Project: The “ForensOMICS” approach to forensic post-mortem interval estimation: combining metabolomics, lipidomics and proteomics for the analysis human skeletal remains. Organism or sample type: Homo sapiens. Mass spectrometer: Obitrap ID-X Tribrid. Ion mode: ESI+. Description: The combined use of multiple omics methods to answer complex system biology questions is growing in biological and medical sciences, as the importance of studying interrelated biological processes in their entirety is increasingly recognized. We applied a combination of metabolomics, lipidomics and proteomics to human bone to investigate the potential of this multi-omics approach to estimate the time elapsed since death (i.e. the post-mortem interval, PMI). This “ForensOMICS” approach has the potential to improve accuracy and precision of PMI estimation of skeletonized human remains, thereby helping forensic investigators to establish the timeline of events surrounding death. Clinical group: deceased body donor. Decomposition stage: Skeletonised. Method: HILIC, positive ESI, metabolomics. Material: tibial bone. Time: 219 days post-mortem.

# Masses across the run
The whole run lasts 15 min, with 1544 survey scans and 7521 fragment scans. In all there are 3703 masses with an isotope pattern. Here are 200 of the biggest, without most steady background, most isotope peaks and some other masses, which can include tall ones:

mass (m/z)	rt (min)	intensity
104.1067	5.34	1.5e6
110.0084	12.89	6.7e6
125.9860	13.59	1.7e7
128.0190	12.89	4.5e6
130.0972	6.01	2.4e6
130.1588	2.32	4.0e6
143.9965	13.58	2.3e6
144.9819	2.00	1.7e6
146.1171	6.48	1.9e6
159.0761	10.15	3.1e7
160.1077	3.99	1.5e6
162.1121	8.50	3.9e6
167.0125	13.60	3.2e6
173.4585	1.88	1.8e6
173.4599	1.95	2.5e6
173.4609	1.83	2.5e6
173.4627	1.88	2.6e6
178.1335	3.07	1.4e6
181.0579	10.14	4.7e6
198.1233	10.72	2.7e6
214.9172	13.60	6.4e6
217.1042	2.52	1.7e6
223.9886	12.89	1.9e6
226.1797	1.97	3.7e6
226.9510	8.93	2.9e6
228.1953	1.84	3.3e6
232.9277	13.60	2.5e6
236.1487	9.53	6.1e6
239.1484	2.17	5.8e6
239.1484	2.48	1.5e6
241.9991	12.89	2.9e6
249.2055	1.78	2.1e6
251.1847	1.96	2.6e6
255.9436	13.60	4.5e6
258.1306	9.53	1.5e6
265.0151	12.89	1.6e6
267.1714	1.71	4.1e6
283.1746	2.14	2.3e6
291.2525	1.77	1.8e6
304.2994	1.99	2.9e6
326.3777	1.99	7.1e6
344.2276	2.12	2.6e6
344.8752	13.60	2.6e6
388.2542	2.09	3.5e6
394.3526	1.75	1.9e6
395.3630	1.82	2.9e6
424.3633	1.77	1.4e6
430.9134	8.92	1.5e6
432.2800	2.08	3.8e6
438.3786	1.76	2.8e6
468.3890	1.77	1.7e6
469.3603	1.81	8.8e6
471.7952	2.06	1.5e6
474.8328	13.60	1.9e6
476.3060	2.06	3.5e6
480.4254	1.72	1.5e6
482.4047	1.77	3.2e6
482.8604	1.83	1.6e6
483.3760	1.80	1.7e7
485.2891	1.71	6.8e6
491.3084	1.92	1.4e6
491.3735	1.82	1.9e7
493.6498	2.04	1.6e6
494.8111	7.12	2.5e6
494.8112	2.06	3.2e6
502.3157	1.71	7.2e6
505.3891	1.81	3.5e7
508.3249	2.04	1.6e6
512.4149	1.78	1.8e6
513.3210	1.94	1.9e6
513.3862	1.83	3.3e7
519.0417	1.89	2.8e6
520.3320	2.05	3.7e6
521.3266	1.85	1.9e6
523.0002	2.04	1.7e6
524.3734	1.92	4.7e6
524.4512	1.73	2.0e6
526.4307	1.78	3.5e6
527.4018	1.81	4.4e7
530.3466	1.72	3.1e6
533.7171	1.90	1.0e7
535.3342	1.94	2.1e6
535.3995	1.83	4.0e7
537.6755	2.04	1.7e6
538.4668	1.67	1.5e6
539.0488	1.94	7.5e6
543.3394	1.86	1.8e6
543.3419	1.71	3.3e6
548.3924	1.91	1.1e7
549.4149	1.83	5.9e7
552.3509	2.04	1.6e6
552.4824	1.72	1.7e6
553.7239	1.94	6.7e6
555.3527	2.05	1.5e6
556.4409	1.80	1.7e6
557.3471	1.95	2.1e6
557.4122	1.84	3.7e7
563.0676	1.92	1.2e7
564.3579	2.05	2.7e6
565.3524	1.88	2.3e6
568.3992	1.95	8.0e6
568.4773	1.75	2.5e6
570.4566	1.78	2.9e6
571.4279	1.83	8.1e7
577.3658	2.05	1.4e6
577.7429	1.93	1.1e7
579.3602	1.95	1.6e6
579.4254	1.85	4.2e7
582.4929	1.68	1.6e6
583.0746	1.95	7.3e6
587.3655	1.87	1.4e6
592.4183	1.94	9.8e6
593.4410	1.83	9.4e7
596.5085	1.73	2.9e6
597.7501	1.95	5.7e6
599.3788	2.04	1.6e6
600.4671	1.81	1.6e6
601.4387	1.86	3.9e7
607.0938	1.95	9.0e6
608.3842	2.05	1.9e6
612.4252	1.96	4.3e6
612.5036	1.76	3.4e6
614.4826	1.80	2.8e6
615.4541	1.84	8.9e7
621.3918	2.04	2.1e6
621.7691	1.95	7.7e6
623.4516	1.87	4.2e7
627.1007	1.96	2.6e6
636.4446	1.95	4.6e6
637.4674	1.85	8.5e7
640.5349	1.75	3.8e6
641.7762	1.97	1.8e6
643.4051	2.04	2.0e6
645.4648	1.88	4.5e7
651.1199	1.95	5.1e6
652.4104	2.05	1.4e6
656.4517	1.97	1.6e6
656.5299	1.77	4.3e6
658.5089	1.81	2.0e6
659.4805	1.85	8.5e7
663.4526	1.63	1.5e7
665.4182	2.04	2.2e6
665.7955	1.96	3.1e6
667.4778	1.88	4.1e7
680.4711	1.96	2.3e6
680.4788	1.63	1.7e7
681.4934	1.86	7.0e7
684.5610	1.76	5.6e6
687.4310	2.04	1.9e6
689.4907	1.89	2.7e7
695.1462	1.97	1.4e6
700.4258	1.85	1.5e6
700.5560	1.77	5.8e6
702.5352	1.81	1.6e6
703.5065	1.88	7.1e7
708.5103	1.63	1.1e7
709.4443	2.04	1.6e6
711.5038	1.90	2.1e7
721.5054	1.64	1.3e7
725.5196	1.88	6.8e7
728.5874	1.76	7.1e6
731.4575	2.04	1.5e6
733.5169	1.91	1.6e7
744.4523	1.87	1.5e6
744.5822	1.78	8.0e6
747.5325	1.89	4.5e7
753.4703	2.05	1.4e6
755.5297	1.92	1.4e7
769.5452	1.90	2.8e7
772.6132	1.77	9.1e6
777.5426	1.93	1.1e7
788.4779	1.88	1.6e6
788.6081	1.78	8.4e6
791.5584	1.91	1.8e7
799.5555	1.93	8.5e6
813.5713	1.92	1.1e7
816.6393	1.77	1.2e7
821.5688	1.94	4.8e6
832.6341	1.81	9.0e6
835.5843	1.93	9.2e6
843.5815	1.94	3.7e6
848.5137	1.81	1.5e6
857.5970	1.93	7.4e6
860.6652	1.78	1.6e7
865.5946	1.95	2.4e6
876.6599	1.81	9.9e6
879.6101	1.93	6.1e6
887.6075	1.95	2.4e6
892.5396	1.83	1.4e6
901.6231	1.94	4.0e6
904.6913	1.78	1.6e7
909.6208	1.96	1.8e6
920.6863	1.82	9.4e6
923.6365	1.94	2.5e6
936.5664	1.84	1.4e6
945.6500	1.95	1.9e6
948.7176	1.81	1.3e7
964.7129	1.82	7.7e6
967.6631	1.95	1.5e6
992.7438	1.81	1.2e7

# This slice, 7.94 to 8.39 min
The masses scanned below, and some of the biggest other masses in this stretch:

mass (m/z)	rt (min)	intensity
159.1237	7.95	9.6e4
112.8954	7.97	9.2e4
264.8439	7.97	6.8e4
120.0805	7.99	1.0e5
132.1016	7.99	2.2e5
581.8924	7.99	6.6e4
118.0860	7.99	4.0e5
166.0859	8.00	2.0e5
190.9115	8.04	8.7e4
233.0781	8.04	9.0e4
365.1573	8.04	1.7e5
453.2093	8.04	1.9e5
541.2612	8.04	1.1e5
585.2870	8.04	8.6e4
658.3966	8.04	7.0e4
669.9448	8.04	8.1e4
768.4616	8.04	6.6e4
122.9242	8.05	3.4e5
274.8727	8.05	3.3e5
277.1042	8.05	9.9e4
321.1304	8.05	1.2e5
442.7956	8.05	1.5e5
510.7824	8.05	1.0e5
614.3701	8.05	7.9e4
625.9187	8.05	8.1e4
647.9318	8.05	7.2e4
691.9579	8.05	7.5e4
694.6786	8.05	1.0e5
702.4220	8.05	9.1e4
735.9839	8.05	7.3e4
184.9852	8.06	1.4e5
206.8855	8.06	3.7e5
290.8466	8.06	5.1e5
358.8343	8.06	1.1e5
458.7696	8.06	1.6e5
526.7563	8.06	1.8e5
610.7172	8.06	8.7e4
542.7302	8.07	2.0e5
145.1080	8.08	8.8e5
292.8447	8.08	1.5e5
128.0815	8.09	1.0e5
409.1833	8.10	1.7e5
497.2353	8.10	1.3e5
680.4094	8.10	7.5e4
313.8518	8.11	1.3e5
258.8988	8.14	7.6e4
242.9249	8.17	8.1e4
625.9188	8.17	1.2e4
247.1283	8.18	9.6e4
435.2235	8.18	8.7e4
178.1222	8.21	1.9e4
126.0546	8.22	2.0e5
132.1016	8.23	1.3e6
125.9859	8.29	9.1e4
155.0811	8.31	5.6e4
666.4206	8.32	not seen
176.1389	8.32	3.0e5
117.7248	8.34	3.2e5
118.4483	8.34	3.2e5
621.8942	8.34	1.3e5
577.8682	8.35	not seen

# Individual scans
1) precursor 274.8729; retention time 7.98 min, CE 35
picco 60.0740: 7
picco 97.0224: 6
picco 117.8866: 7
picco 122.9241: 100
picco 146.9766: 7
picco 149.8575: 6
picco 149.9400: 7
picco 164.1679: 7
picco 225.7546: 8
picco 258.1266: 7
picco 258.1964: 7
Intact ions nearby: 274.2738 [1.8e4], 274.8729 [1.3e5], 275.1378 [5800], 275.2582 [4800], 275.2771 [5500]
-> Likely inorganic or metal-containing ion.

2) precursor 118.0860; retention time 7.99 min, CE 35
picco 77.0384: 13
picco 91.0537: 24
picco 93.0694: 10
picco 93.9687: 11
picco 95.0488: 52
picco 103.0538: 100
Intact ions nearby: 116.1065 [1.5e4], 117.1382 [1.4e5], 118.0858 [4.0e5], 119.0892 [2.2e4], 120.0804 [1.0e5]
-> Ion formula C5H12NO2+; adduct and structure open. Much of the strong signal is not assigned to this ion.

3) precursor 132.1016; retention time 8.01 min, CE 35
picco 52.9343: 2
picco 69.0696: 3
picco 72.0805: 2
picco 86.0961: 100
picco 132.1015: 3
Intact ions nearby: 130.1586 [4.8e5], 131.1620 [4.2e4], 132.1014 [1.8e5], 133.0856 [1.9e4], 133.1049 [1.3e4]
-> Tentatively Leucine, CC(C)CC(N)C(=O)O or a related isomer (C6H13NO2, [M+H]+). Class: Carboxylic acids and derivatives.
Fragment ions:
- 132.1015 C6H14NO2+ (precursor)
- 86.0961 C5H12N+ loss of CH2O2

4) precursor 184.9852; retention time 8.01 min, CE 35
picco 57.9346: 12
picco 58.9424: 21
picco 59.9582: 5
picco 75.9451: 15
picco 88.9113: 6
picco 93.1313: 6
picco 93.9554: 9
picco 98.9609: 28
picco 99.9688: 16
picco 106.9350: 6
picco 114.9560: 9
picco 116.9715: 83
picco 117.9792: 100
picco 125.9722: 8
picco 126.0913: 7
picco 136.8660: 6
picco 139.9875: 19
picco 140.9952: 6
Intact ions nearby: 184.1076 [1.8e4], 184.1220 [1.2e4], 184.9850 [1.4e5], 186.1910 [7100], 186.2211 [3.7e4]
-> Likely inorganic or metal-containing ion.

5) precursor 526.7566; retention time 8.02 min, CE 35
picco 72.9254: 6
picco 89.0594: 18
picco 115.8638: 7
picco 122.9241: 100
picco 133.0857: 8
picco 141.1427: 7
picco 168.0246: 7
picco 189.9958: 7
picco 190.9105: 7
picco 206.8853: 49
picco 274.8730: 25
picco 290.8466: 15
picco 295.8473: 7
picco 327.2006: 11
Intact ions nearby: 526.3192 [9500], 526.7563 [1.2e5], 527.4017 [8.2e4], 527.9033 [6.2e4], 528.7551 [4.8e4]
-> Likely inorganic or metal-containing ion.

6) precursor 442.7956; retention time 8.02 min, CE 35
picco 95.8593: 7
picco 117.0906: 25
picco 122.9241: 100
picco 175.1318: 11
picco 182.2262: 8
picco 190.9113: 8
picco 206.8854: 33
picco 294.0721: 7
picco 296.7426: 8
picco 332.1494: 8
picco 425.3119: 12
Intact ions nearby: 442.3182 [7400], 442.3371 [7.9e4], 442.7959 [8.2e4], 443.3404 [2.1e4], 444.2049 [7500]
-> Likely inorganic or metal-containing ion. A better scan would help confirm this. The spectrum may be mixed.

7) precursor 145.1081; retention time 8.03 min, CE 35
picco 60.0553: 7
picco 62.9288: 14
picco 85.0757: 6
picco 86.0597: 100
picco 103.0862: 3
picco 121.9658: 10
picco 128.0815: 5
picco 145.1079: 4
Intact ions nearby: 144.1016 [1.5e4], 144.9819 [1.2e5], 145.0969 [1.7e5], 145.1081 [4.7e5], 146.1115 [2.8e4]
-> [M+H]+ of C5H12N4O; best candidate, uncertain: 4-guanidinobutanamide, NC(=O)CCCN=C(N)N.
Fragment ions:
- 145.1079 C5H13N4O+ (precursor)
- 128.0815 C5H10N3O+ loss of NH3
- 86.0597 C4H8NO+ loss of CH5N3
- 85.0757 C4H9N2+ loss of CH4N2O
Possible structures for C5H12N4O [M+H]+ (probability):
- 4-guanidinobutanamide, NC(=O)CCCN=C(N)N, p=0.68
- 4-(hydrazinylmethylideneamino)butanamide, NN=CNCCCC(N)=O, p=0.06
- 2-(4-nitrosobutyl)guanidine, NC(N)=NCCCCN=O, p=0.03
- other, p=0.23

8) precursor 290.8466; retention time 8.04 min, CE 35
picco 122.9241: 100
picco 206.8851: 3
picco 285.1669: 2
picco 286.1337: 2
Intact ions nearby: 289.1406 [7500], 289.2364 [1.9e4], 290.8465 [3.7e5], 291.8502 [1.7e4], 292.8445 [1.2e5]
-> Likely inorganic or metal-containing ion.

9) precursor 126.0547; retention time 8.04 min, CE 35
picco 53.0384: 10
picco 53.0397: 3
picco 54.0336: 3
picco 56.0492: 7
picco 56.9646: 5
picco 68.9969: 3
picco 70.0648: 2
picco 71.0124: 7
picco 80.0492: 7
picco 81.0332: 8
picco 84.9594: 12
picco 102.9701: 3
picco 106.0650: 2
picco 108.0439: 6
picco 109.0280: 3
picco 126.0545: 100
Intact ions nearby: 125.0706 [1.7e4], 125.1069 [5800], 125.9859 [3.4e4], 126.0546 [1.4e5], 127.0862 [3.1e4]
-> C6H8NO2+; most likely C6H7NO2 as [M+H]+. No structure assigned.
Fragment ions:
- 126.0545 C6H8NO2+ (precursor)
- 109.0280 C6H5O2+ loss of NH3
- 108.0439 C6H6NO+ loss of H2O
- 81.0332 C5H5O+ loss of CH3NO
- 80.0492 C5H6N+ loss of CH2O2
- 71.0124 C3H3O2+ loss of C3H5N
- 70.0648 C4H8N+ loss of C2O2
- 68.9969 C3HO2+ loss of C3H7N
- 56.0492 C3H6N+ loss of C3H2O2
- 54.0336 C3H4N+ loss of C3H4O2
- 53.0384 C4H5+ loss of C2H3NO2
Possible structures for C6H7NO2 [M+H]+ (probability):
- 2-methyl-4H-1,4-oxazepin-5-one, CC1=CNC(=O)C=CO1, p=0.05
- 5-hydroxy-2-methyl-3H-pyridin-4-one, CC1=NC=C(O)C(=O)C1, p=0.04
- 5-hydroxy-6-methyl-3H-pyridin-4-one, CC1=C(O)C(=O)CC=N1, p=0.03
- other, p=0.88

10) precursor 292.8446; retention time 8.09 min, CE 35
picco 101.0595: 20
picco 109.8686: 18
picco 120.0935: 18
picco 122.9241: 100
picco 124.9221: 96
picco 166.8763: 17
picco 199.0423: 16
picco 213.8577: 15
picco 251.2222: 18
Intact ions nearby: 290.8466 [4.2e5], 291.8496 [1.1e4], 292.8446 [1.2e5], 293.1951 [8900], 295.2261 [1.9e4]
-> Likely inorganic or metal-containing ion.

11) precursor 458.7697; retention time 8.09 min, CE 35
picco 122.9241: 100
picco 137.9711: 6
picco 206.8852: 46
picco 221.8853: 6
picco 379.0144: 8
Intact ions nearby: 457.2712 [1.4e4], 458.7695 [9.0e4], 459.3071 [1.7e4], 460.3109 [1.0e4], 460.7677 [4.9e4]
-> Likely inorganic or metal-containing ion.

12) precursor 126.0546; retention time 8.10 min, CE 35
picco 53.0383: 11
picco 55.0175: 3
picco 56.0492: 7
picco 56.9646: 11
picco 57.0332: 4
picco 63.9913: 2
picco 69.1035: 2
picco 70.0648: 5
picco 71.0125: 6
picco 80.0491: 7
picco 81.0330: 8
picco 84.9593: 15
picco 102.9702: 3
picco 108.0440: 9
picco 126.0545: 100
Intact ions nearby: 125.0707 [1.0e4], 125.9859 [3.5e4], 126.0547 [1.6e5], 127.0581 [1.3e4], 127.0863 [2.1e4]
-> C6H8NO2+; most likely C6H7NO2 as [M+H]+. No structure assigned.
Fragment ions:
- 126.0545 C6H8NO2+ (precursor)
- 108.0440 C6H6NO+ loss of H2O
- 81.0330 C5H5O+ loss of CH3NO
- 80.0491 C5H6N+ loss of CH2O2
- 71.0125 C3H3O2+ loss of C3H5N
- 70.0648 C4H8N+ loss of C2O2
- 57.0332 C3H5O+ loss of C3H3NO
- 56.0492 C3H6N+ loss of C3H2O2
- 55.0175 C3H3O+ loss of C3H5NO
- 53.0383 C4H5+ loss of C2H3NO2
Possible structures for C6H7NO2 [M+H]+ (probability):
- 7-methyl-4H-1,4-oxazepin-5-one, CC1=CC(=O)NC=CO1, p=0.09
- 2-methyl-4H-1,4-oxazepin-5-one, CC1=CNC(=O)C=CO1, p=0.06
- Cc1occc(=O)c1N (in silico), p=0.04
- 2-methyl-1,4-oxazepin-6-ol, CC1=CN=CC(O)=CO1, p=0.03
- Cc1c(N)occc1=O (in silico), p=0.03
- other, p=0.75

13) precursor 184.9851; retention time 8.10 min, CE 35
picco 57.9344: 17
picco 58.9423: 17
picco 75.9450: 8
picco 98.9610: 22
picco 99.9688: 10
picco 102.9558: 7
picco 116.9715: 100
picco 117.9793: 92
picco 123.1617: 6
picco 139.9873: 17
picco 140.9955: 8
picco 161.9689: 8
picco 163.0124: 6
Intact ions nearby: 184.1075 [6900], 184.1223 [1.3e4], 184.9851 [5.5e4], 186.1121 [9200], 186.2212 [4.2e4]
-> Likely inorganic or metal-containing ion.

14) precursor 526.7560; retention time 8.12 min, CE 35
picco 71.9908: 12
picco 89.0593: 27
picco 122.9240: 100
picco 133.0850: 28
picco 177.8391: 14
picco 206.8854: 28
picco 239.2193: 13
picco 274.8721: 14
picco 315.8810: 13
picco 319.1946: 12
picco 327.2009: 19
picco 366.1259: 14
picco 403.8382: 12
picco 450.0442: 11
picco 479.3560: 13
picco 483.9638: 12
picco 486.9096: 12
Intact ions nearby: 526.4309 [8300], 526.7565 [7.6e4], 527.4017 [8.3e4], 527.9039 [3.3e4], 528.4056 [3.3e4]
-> Likely inorganic or metal-containing ion. A better scan would help confirm this. The spectrum may be mixed.

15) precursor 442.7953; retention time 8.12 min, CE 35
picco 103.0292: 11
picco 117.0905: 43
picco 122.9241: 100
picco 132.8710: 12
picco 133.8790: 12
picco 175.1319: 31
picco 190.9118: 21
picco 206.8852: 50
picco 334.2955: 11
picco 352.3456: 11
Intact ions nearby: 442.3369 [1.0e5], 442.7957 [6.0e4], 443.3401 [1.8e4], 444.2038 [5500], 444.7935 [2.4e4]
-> Likely inorganic or metal-containing ion. A better scan would help confirm this. The spectrum may be mixed.

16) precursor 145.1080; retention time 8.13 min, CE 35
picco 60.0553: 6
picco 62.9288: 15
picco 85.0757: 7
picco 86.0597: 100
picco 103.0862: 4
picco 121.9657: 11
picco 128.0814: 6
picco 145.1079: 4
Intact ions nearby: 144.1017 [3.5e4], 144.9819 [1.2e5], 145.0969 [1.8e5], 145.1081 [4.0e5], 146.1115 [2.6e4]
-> [M+H]+ of C5H12N4O, probably 4-guanidinobutanamide, NC(=O)CCCN=C(N)N. Class: Carboxylic acids and derivatives.
Fragment ions:
- 145.1079 C5H13N4O+ (precursor)
- 128.0814 C5H10N3O+ loss of NH3
- 86.0597 C4H8NO+ from *CCCC(N)=O
- 85.0757 C4H9N2+ loss of CH4N2O
Possible structures for C5H12N4O [M+H]+ (probability):
- 4-guanidinobutanamide, NC(=O)CCCN=C(N)N, p=0.82
- 4-(hydrazinylmethylideneamino)butanamide, NN=CNCCCC(N)=O, p=0.04
- other, p=0.14

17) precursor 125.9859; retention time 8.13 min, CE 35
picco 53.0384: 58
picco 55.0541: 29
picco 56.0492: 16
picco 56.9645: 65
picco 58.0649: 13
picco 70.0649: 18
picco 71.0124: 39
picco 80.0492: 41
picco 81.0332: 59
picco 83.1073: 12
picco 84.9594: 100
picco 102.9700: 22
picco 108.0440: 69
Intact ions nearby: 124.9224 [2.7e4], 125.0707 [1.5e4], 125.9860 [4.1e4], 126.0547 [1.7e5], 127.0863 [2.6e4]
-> No annotation. The spectrum may be mixed.

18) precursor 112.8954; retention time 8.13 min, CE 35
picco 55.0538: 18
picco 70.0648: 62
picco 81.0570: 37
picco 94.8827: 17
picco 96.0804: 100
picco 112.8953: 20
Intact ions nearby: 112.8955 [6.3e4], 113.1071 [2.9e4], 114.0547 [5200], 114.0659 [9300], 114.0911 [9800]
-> No annotation.

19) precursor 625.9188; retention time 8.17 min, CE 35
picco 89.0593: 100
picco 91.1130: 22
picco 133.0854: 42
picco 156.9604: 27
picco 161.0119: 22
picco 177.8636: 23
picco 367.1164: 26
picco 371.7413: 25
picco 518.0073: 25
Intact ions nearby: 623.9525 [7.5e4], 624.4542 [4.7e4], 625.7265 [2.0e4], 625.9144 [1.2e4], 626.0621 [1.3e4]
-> No confident match or formula. The spectrum may be mixed.

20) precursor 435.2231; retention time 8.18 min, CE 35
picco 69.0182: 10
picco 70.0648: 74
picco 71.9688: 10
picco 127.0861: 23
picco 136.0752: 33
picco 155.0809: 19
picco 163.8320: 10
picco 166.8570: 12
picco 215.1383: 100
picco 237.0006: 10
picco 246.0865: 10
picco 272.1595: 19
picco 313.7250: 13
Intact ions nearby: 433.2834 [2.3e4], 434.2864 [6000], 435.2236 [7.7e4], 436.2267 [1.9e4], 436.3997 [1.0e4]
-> C21H31N4O6+; most likely C21H30N4O6 as [M+H]+. No structure assigned. Class: Polypeptides.
Fragment ions:
- 272.1595 C12H22N3O4+
- 246.0865 C12H12N3O3+
- 215.1383 C10H19N2O3+
- 155.0809 C7H11N2O2+
- 136.0752 C8H10NO+
- 127.0861 C6H11N2O+
- 70.0648 C4H8N+
Possible structures for C21H30N4O6 [M+H]+ (probability):
- CC(C)C(NC(=O)C1CCCN1C(=O)C(Cc1ccc(O)cc1)NC(=O)CN)C(=O)O (in silico), p=0.21
- other, p=0.79

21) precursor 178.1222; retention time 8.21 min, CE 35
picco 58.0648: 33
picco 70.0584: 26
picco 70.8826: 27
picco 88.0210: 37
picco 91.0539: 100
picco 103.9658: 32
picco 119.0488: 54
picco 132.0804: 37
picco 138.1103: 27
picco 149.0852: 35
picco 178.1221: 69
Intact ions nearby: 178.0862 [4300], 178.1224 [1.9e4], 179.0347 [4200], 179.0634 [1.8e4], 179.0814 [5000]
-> Ion formula C11H16NO+; adduct and structure open.
Fragment ions:
- 178.1221 C11H16NO+ (precursor)
- 132.0804 C9H10N+ loss of C2H6O
- 119.0488 C8H7O+ loss of C3H9N
- 91.0539 C7H7+ loss of C4H9NO
- 58.0648 C3H8N+

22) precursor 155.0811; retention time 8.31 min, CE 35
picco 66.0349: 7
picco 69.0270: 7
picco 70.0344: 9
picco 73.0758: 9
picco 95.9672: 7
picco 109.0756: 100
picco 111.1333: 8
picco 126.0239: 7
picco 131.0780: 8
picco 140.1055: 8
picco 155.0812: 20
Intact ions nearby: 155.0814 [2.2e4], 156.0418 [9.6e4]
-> C7H11N2O2+; most likely C7H10N2O2 as [M+H]+. No structure assigned.
Fragment ions:
- 155.0812 C7H11N2O2+ (precursor)
- 109.0756 C6H9N2+ loss of CH2O2
- 73.0758 C3H9N2+ loss of C4H2O2
Possible structures for C7H10N2O2 [M+H]+ (probability):
- 2-(4,5-dimethylpyrazol-1-yl)acetic acid, Cc1cnn(CC(=O)O)c1C, p=0.08
- 2-(3,5-dimethylpyrazol-1-yl)acetic acid, Cc1cc(C)n(CC(=O)O)n1, p=0.05
- 2-(1,5-dimethylimidazol-2-yl)acetic acid, Cc1cnc(CC(=O)O)n1C, p=0.03
- other, p=0.84

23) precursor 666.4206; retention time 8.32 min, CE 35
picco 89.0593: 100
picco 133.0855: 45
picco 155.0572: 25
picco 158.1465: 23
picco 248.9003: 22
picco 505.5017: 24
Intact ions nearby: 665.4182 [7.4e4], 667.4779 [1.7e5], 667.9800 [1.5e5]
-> No confident match or formula.

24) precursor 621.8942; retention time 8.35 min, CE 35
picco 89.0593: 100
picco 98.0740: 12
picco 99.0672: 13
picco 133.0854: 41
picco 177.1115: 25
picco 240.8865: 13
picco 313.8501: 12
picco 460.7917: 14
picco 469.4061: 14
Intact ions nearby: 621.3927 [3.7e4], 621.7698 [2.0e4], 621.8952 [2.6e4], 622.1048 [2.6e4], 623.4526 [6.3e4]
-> No annotation. The spectrum may be mixed.

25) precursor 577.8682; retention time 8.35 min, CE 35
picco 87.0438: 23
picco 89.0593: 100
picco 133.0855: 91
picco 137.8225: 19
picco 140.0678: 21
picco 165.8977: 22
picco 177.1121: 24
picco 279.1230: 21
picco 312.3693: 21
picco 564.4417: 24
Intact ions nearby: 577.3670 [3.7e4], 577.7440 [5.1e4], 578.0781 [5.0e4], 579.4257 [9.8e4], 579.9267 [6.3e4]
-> Not annotated.

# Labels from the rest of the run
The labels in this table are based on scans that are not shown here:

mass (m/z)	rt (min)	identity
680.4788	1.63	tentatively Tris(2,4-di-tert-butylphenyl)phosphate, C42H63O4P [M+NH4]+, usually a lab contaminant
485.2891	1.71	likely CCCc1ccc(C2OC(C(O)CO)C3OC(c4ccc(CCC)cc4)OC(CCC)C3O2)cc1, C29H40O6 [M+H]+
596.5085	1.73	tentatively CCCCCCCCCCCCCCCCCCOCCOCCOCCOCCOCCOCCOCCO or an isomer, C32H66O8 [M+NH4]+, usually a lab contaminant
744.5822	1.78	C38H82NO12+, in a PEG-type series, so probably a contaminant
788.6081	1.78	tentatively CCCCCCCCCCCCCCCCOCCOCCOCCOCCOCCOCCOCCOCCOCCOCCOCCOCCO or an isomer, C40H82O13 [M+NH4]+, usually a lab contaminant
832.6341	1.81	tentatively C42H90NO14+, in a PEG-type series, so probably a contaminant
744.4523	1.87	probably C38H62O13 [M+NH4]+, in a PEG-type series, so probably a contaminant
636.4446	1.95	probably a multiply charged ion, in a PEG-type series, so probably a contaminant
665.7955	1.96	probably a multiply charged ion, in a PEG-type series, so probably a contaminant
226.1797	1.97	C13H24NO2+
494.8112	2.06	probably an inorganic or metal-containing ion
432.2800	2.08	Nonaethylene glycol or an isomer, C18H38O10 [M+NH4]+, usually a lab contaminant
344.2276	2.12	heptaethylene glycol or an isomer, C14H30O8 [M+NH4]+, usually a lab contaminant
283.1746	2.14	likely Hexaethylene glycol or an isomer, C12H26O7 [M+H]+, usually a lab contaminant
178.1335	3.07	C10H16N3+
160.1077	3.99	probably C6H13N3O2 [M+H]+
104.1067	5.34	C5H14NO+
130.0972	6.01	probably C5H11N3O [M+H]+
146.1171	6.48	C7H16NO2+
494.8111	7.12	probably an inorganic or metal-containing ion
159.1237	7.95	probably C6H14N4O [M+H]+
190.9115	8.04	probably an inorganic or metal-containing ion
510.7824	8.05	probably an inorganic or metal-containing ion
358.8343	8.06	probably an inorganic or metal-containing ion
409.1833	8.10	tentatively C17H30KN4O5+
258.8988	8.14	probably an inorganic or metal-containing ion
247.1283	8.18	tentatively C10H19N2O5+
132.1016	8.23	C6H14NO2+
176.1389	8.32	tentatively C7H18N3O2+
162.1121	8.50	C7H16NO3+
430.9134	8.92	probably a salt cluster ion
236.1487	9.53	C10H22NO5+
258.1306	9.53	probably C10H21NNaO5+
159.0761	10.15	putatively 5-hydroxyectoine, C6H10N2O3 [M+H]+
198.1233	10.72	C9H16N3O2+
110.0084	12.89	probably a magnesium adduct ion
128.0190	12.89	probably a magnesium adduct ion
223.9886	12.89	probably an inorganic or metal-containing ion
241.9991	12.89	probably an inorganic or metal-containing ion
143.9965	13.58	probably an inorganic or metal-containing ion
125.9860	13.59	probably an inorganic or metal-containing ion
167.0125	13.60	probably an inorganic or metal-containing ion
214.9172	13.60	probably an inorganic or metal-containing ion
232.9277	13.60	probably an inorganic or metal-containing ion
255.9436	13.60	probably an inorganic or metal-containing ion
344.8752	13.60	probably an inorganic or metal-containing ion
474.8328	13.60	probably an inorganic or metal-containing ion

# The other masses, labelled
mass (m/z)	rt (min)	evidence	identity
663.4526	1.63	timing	probably [M+H]+ of the molecule that gives 680.4788 (tentatively Tris(2,4-di-tert-butylphenyl)phosphate), usually a lab contaminant
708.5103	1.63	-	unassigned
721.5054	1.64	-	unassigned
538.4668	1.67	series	probably a PEG-type polymer or detergent, in a series with steps of C2H4O
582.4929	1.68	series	probably a PEG-type polymer or detergent, in a series with steps of C2H4O
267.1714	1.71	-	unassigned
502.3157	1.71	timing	probably [M+NH4]+ of the molecule that gives 485.2891 (C29H40O6)
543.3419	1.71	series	probably a PEG-type polymer or detergent, in a series with steps of C2H4O
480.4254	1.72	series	probably a PEG-type polymer or detergent, in a series with steps of C2H4O
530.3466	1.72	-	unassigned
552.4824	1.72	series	probably a PEG-type polymer or detergent, in a series with steps of C2H4O
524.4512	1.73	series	probably a PEG-type polymer or detergent, in a series with steps of C2H4O
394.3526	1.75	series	probably a PEG-type polymer or detergent, in a series with steps of C2H4O
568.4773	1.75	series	probably a PEG-type polymer or detergent, in a series with steps of C2H4O
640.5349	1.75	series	probably a PEG-type polymer or detergent, in a series with steps of C2H4O
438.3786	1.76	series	probably a PEG-type polymer or detergent, in a series with steps of C2H4O
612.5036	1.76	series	probably a PEG-type polymer or detergent, in a series with steps of C2H4O
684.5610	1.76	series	probably a PEG-type polymer or detergent, in a series with steps of C2H4O
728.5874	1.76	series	probably a PEG-type polymer or detergent, in a series with steps of C2H4O
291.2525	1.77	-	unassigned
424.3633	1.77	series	probably a PEG-type polymer or detergent, in a series with steps of C2H4O
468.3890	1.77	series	probably a PEG-type polymer or detergent, in a series with steps of C2H4O
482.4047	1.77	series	probably a PEG-type polymer or detergent, in a series with steps of C2H4O
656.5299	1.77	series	probably a PEG-type polymer or detergent, in a series with steps of C2H4O
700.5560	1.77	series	probably a PEG-type polymer or detergent, in a series with steps of C2H4O
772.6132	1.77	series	probably a PEG-type polymer or detergent, in a series with steps of C2H4O
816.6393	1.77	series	probably a PEG-type polymer or detergent, in a series with steps of C2H4O
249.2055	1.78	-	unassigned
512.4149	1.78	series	probably a PEG-type polymer or detergent, in a series with steps of C2H4O
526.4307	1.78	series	probably a PEG-type polymer or detergent, in a series with steps of C2H4O
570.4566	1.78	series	probably a PEG-type polymer or detergent, in a series with steps of C2H4O
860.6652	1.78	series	probably a PEG-type polymer or detergent, in a series with steps of C2H4O
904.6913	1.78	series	probably a PEG-type polymer or detergent, in a series with steps of C2H4O
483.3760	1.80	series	probably a PEG-type polymer or detergent, in a series with steps of C2H4O
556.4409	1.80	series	probably a PEG-type polymer or detergent, in a series with steps of C2H4O
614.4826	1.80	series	probably a PEG-type polymer or detergent, in a series with steps of C2H4O
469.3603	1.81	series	probably a PEG-type polymer or detergent, in a series with steps of C2H4O
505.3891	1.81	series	probably a PEG-type polymer or detergent, in a series with steps of C2H4O
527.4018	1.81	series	probably a PEG-type polymer or detergent, in a series with steps of C2H4O
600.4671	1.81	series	probably a PEG-type polymer or detergent, in a series with steps of C2H4O
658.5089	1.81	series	probably a PEG-type polymer or detergent, in a series with steps of C2H4O
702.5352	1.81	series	probably a PEG-type polymer or detergent, in a series with steps of C2H4O
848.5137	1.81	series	probably a PEG-type polymer or detergent, in a series with steps of C2H4O
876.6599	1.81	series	probably a PEG-type polymer or detergent, in a series with steps of C2H4O
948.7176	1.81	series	probably a PEG-type polymer or detergent, in a series with steps of C2H4O
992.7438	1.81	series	probably a PEG-type polymer or detergent, in a series with steps of C2H4O
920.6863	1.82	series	probably a PEG-type polymer or detergent, in a series with steps of C2H4O
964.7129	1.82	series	probably a PEG-type polymer or detergent, in a series with steps of C2H4O
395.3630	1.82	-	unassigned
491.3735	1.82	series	probably a PEG-type polymer or detergent, in a series with steps of C2H4O
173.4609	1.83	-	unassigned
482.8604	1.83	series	probably a PEG-type polymer or detergent, in a series with steps of C2H4O
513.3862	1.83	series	probably a PEG-type polymer or detergent, in a series with steps of C2H4O
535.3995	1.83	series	probably a PEG-type polymer or detergent, in a series with steps of C2H4O
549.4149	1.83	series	probably a PEG-type polymer or detergent, in a series with steps of C2H4O
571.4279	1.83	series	probably a PEG-type polymer or detergent, in a series with steps of C2H4O
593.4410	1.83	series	probably a PEG-type polymer or detergent, in a series with steps of C2H4O
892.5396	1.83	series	probably a PEG-type polymer or detergent, in a series with steps of C2H4O
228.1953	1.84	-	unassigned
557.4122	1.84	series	probably a PEG-type polymer or detergent, in a series with steps of C2H4O
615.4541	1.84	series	probably a PEG-type polymer or detergent, in a series with steps of C2H4O
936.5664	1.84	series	probably a PEG-type polymer or detergent, in a series with steps of C2H4O
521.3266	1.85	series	probably a PEG-type polymer or detergent, in a series with steps of C2H4O
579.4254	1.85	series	probably a PEG-type polymer or detergent, in a series with steps of C2H4O
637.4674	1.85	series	probably a PEG-type polymer or detergent, in a series with steps of C2H4O
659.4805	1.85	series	probably a PEG-type polymer or detergent, in a series with steps of C2H4O
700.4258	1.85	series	probably a PEG-type polymer or detergent, in a series with steps of C2H4O
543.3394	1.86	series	probably a PEG-type polymer or detergent, in a series with steps of C2H4O
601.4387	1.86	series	probably a PEG-type polymer or detergent, in a series with steps of C2H4O
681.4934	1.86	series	probably a PEG-type polymer or detergent, in a series with steps of C2H4O
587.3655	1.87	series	probably a PEG-type polymer or detergent, in a series with steps of C2H4O
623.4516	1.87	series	probably a PEG-type polymer or detergent, in a series with steps of C2H4O
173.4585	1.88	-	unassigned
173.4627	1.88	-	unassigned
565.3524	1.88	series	probably a PEG-type polymer or detergent, in a series with steps of C2H4O
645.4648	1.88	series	probably a PEG-type polymer or detergent, in a series with steps of C2H4O
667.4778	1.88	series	probably a PEG-type polymer or detergent, in a series with steps of C2H4O
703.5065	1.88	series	probably a PEG-type polymer or detergent, in a series with steps of C2H4O
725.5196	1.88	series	probably a PEG-type polymer or detergent, in a series with steps of C2H4O
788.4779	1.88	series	probably a PEG-type polymer or detergent, in a series with steps of C2H4O
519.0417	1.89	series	probably a PEG-type polymer or detergent, in a series with steps of C2H4O
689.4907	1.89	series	probably a PEG-type polymer or detergent, in a series with steps of C2H4O
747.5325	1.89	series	probably a PEG-type polymer or detergent, in a series with steps of C2H4O
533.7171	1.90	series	probably a PEG-type polymer or detergent, in a series with steps of C2H4O
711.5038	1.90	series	probably a PEG-type polymer or detergent, in a series with steps of C2H4O
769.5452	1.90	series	probably a PEG-type polymer or detergent, in a series with steps of C2H4O
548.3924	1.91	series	probably a PEG-type polymer or detergent, in a series with steps of C2H4O
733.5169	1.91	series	probably a PEG-type polymer or detergent, in a series with steps of C2H4O
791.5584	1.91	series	probably a PEG-type polymer or detergent, in a series with steps of C2H4O
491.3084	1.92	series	probably a PEG-type polymer or detergent, in a series with steps of C2H4O
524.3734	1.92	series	probably a PEG-type polymer or detergent, in a series with steps of C2H4O
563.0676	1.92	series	probably a PEG-type polymer or detergent, in a series with steps of C2H4O
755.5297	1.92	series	probably a PEG-type polymer or detergent, in a series with steps of C2H4O
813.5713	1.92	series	probably a PEG-type polymer or detergent, in a series with steps of C2H4O
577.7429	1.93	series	probably a PEG-type polymer or detergent, in a series with steps of C2H4O
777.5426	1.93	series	probably a PEG-type polymer or detergent, in a series with steps of C2H4O
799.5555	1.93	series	probably a PEG-type polymer or detergent, in a series with steps of C2H4O
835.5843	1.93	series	probably a PEG-type polymer or detergent, in a series with steps of C2H4O
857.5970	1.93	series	probably a PEG-type polymer or detergent, in a series with steps of C2H4O
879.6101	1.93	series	probably a PEG-type polymer or detergent, in a series with steps of C2H4O
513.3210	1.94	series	probably a PEG-type polymer or detergent, in a series with steps of C2H4O
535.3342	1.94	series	probably a PEG-type polymer or detergent, in a series with steps of C2H4O
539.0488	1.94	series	probably a PEG-type polymer or detergent, in a series with steps of C2H4O
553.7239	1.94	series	probably a PEG-type polymer or detergent, in a series with steps of C2H4O
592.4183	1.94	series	probably a PEG-type polymer or detergent, in a series with steps of C2H4O
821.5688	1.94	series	probably a PEG-type polymer or detergent, in a series with steps of C2H4O
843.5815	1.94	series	probably a PEG-type polymer or detergent, in a series with steps of C2H4O
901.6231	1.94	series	probably a PEG-type polymer or detergent, in a series with steps of C2H4O
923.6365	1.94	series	probably a PEG-type polymer or detergent, in a series with steps of C2H4O
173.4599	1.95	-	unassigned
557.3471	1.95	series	probably a PEG-type polymer or detergent, in a series with steps of C2H4O
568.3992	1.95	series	probably a PEG-type polymer or detergent, in a series with steps of C2H4O
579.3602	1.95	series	probably a PEG-type polymer or detergent, in a series with steps of C2H4O
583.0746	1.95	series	probably a PEG-type polymer or detergent, in a series with steps of C2H4O
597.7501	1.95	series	probably a PEG-type polymer or detergent, in a series with steps of C2H4O
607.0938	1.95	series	probably a PEG-type polymer or detergent, in a series with steps of C2H4O
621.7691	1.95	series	probably a PEG-type polymer or detergent, in a series with steps of C2H4O
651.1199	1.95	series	probably a PEG-type polymer or detergent, in a series with steps of C2H4O
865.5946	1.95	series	probably a PEG-type polymer or detergent, in a series with steps of C2H4O
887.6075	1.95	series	probably a PEG-type polymer or detergent, in a series with steps of C2H4O
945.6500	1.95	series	probably a PEG-type polymer or detergent, in a series with steps of C2H4O
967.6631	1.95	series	probably a PEG-type polymer or detergent, in a series with steps of C2H4O
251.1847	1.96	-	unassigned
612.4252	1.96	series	probably a PEG-type polymer or detergent, in a series with steps of C2H4O
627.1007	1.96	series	probably a PEG-type polymer or detergent, in a series with steps of C2H4O
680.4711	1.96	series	probably a PEG-type polymer or detergent, in a series with steps of C2H4O
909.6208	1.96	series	probably a PEG-type polymer or detergent, in a series with steps of C2H4O
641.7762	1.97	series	probably a PEG-type polymer or detergent, in a series with steps of C2H4O
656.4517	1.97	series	probably a PEG-type polymer or detergent, in a series with steps of C2H4O
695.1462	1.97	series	probably a PEG-type polymer or detergent, in a series with steps of C2H4O
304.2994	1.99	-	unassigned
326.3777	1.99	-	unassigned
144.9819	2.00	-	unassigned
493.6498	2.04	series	probably a PEG-type polymer or detergent, in a series with steps of C2H4O
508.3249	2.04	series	probably a PEG-type polymer or detergent, in a series with steps of C2H4O
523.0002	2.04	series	probably a PEG-type polymer or detergent, in a series with steps of C2H4O
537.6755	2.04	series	probably a PEG-type polymer or detergent, in a series with steps of C2H4O
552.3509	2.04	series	probably a PEG-type polymer or detergent, in a series with steps of C2H4O
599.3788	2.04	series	probably a PEG-type polymer or detergent, in a series with steps of C2H4O
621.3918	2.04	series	probably a PEG-type polymer or detergent, in a series with steps of C2H4O
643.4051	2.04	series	probably a PEG-type polymer or detergent, in a series with steps of C2H4O
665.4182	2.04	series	probably a PEG-type polymer or detergent, in a series with steps of C2H4O
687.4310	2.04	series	probably a PEG-type polymer or detergent, in a series with steps of C2H4O
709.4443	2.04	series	probably a PEG-type polymer or detergent, in a series with steps of C2H4O
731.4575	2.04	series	probably a PEG-type polymer or detergent, in a series with steps of C2H4O
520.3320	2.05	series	probably a PEG-type polymer or detergent, in a series with steps of C2H4O
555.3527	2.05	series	probably a PEG-type polymer or detergent, in a series with steps of C2H4O
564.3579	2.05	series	probably a PEG-type polymer or detergent, in a series with steps of C2H4O
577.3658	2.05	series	probably a PEG-type polymer or detergent, in a series with steps of C2H4O
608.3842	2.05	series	probably a PEG-type polymer or detergent, in a series with steps of C2H4O
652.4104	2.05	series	probably a PEG-type polymer or detergent, in a series with steps of C2H4O
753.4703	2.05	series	probably a PEG-type polymer or detergent, in a series with steps of C2H4O
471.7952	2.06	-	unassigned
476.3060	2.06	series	probably a PEG-type polymer or detergent, in a series with steps of C2H4O
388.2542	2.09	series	probably a PEG-type polymer or detergent, in a series with steps of C2H4O
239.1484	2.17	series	probably a PEG-type polymer or detergent, in a series with steps of C2H4O
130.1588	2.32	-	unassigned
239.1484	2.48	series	probably a PEG-type polymer or detergent, in a series with steps of C2H4O
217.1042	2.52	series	probably a PEG-type polymer or detergent, in a series with steps of C2H4O
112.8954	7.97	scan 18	unassigned
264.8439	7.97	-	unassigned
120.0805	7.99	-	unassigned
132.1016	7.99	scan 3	tentatively Leucine or an isomer, C6H13NO2 [M+H]+
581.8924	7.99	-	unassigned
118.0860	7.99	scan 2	probably C5H12NO2+ (the spectrum may be mixed)
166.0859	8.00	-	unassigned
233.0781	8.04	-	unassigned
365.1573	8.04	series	probably a PEG-type polymer or detergent, in a series with steps of C2H4O
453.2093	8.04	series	probably a PEG-type polymer or detergent, in a series with steps of C2H4O
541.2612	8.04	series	probably a PEG-type polymer or detergent, in a series with steps of C2H4O
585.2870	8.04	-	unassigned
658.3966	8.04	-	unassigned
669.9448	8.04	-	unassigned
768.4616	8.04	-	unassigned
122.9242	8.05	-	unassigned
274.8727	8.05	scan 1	probably an inorganic or metal-containing ion
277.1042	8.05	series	probably a PEG-type polymer or detergent, in a series with steps of C2H4O
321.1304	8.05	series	probably a PEG-type polymer or detergent, in a series with steps of C2H4O
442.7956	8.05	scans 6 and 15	probably an inorganic or metal-containing ion
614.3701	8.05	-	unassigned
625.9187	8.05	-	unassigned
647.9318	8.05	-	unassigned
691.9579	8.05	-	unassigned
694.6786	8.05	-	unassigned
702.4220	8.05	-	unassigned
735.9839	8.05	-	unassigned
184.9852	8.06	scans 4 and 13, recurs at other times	probably an inorganic or metal-containing ion (perhaps background, or a peak's tail)
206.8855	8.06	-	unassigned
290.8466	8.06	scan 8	probably an inorganic or metal-containing ion
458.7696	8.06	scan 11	probably an inorganic or metal-containing ion
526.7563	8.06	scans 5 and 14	probably an inorganic or metal-containing ion
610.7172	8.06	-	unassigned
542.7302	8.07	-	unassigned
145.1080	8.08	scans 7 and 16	likely 4-guanidinobutanamide, C5H12N4O [M+H]+
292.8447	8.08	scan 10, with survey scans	probably an isotope peak of 290.8466
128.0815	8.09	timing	probably [M+H-NH3]+ of the molecule that gives 145.1080 (likely 4-guanidinobutanamide)
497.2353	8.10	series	probably a PEG-type polymer or detergent, in a series with steps of C2H4O
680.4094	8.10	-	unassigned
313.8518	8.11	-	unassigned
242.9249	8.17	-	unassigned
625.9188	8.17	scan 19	unassigned
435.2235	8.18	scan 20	probably C21H30N4O6 [M+H]+
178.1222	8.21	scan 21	C11H16NO+
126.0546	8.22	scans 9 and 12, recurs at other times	probably C6H7NO2 [M+H]+ (perhaps background, or a peak's tail)
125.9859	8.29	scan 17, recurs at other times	unassigned (perhaps background, or a peak's tail)
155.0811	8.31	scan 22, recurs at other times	probably C7H10N2O2 [M+H]+ (perhaps background, or a peak's tail)
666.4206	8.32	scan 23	unassigned
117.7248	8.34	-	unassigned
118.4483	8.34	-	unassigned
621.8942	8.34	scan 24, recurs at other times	unassigned (perhaps background, or a peak's tail)
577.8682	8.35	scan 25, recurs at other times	unassigned (perhaps background, or a peak's tail)
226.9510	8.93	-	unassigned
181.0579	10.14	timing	probably [M+Na]+ of the molecule that gives 159.0761 (putatively 5-hydroxyectoine)
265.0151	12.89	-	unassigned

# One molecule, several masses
- At 1.63 min, 2 masses probably come from one molecule, tentatively Tris(2,4-di-tert-butylphenyl)phosphate (C42H63O4P), usually a lab contaminant: 680.4788 [M+NH4]+ and 663.4526 [M+H]+.
- At 1.71 min, 2 masses probably come from one molecule, likely CCCc1ccc(C2OC(C(O)CO)C3OC(c4ccc(CCC)cc4)OC(CCC)C3O2)cc1 (C29H40O6): 485.2891 [M+H]+ and 502.3157 [M+NH4]+.
- At 8.08 min, 2 masses probably come from one molecule, likely 4-guanidinobutanamide (C5H12N4O): 145.1080 [M+H]+ and 128.0815 [M+H-NH3]+.
- At 10.15 min, 2 masses probably come from one molecule, putatively 5-hydroxyectoine (C6H10N2O3): 159.0761 [M+H]+ and 181.0579 [M+Na]+.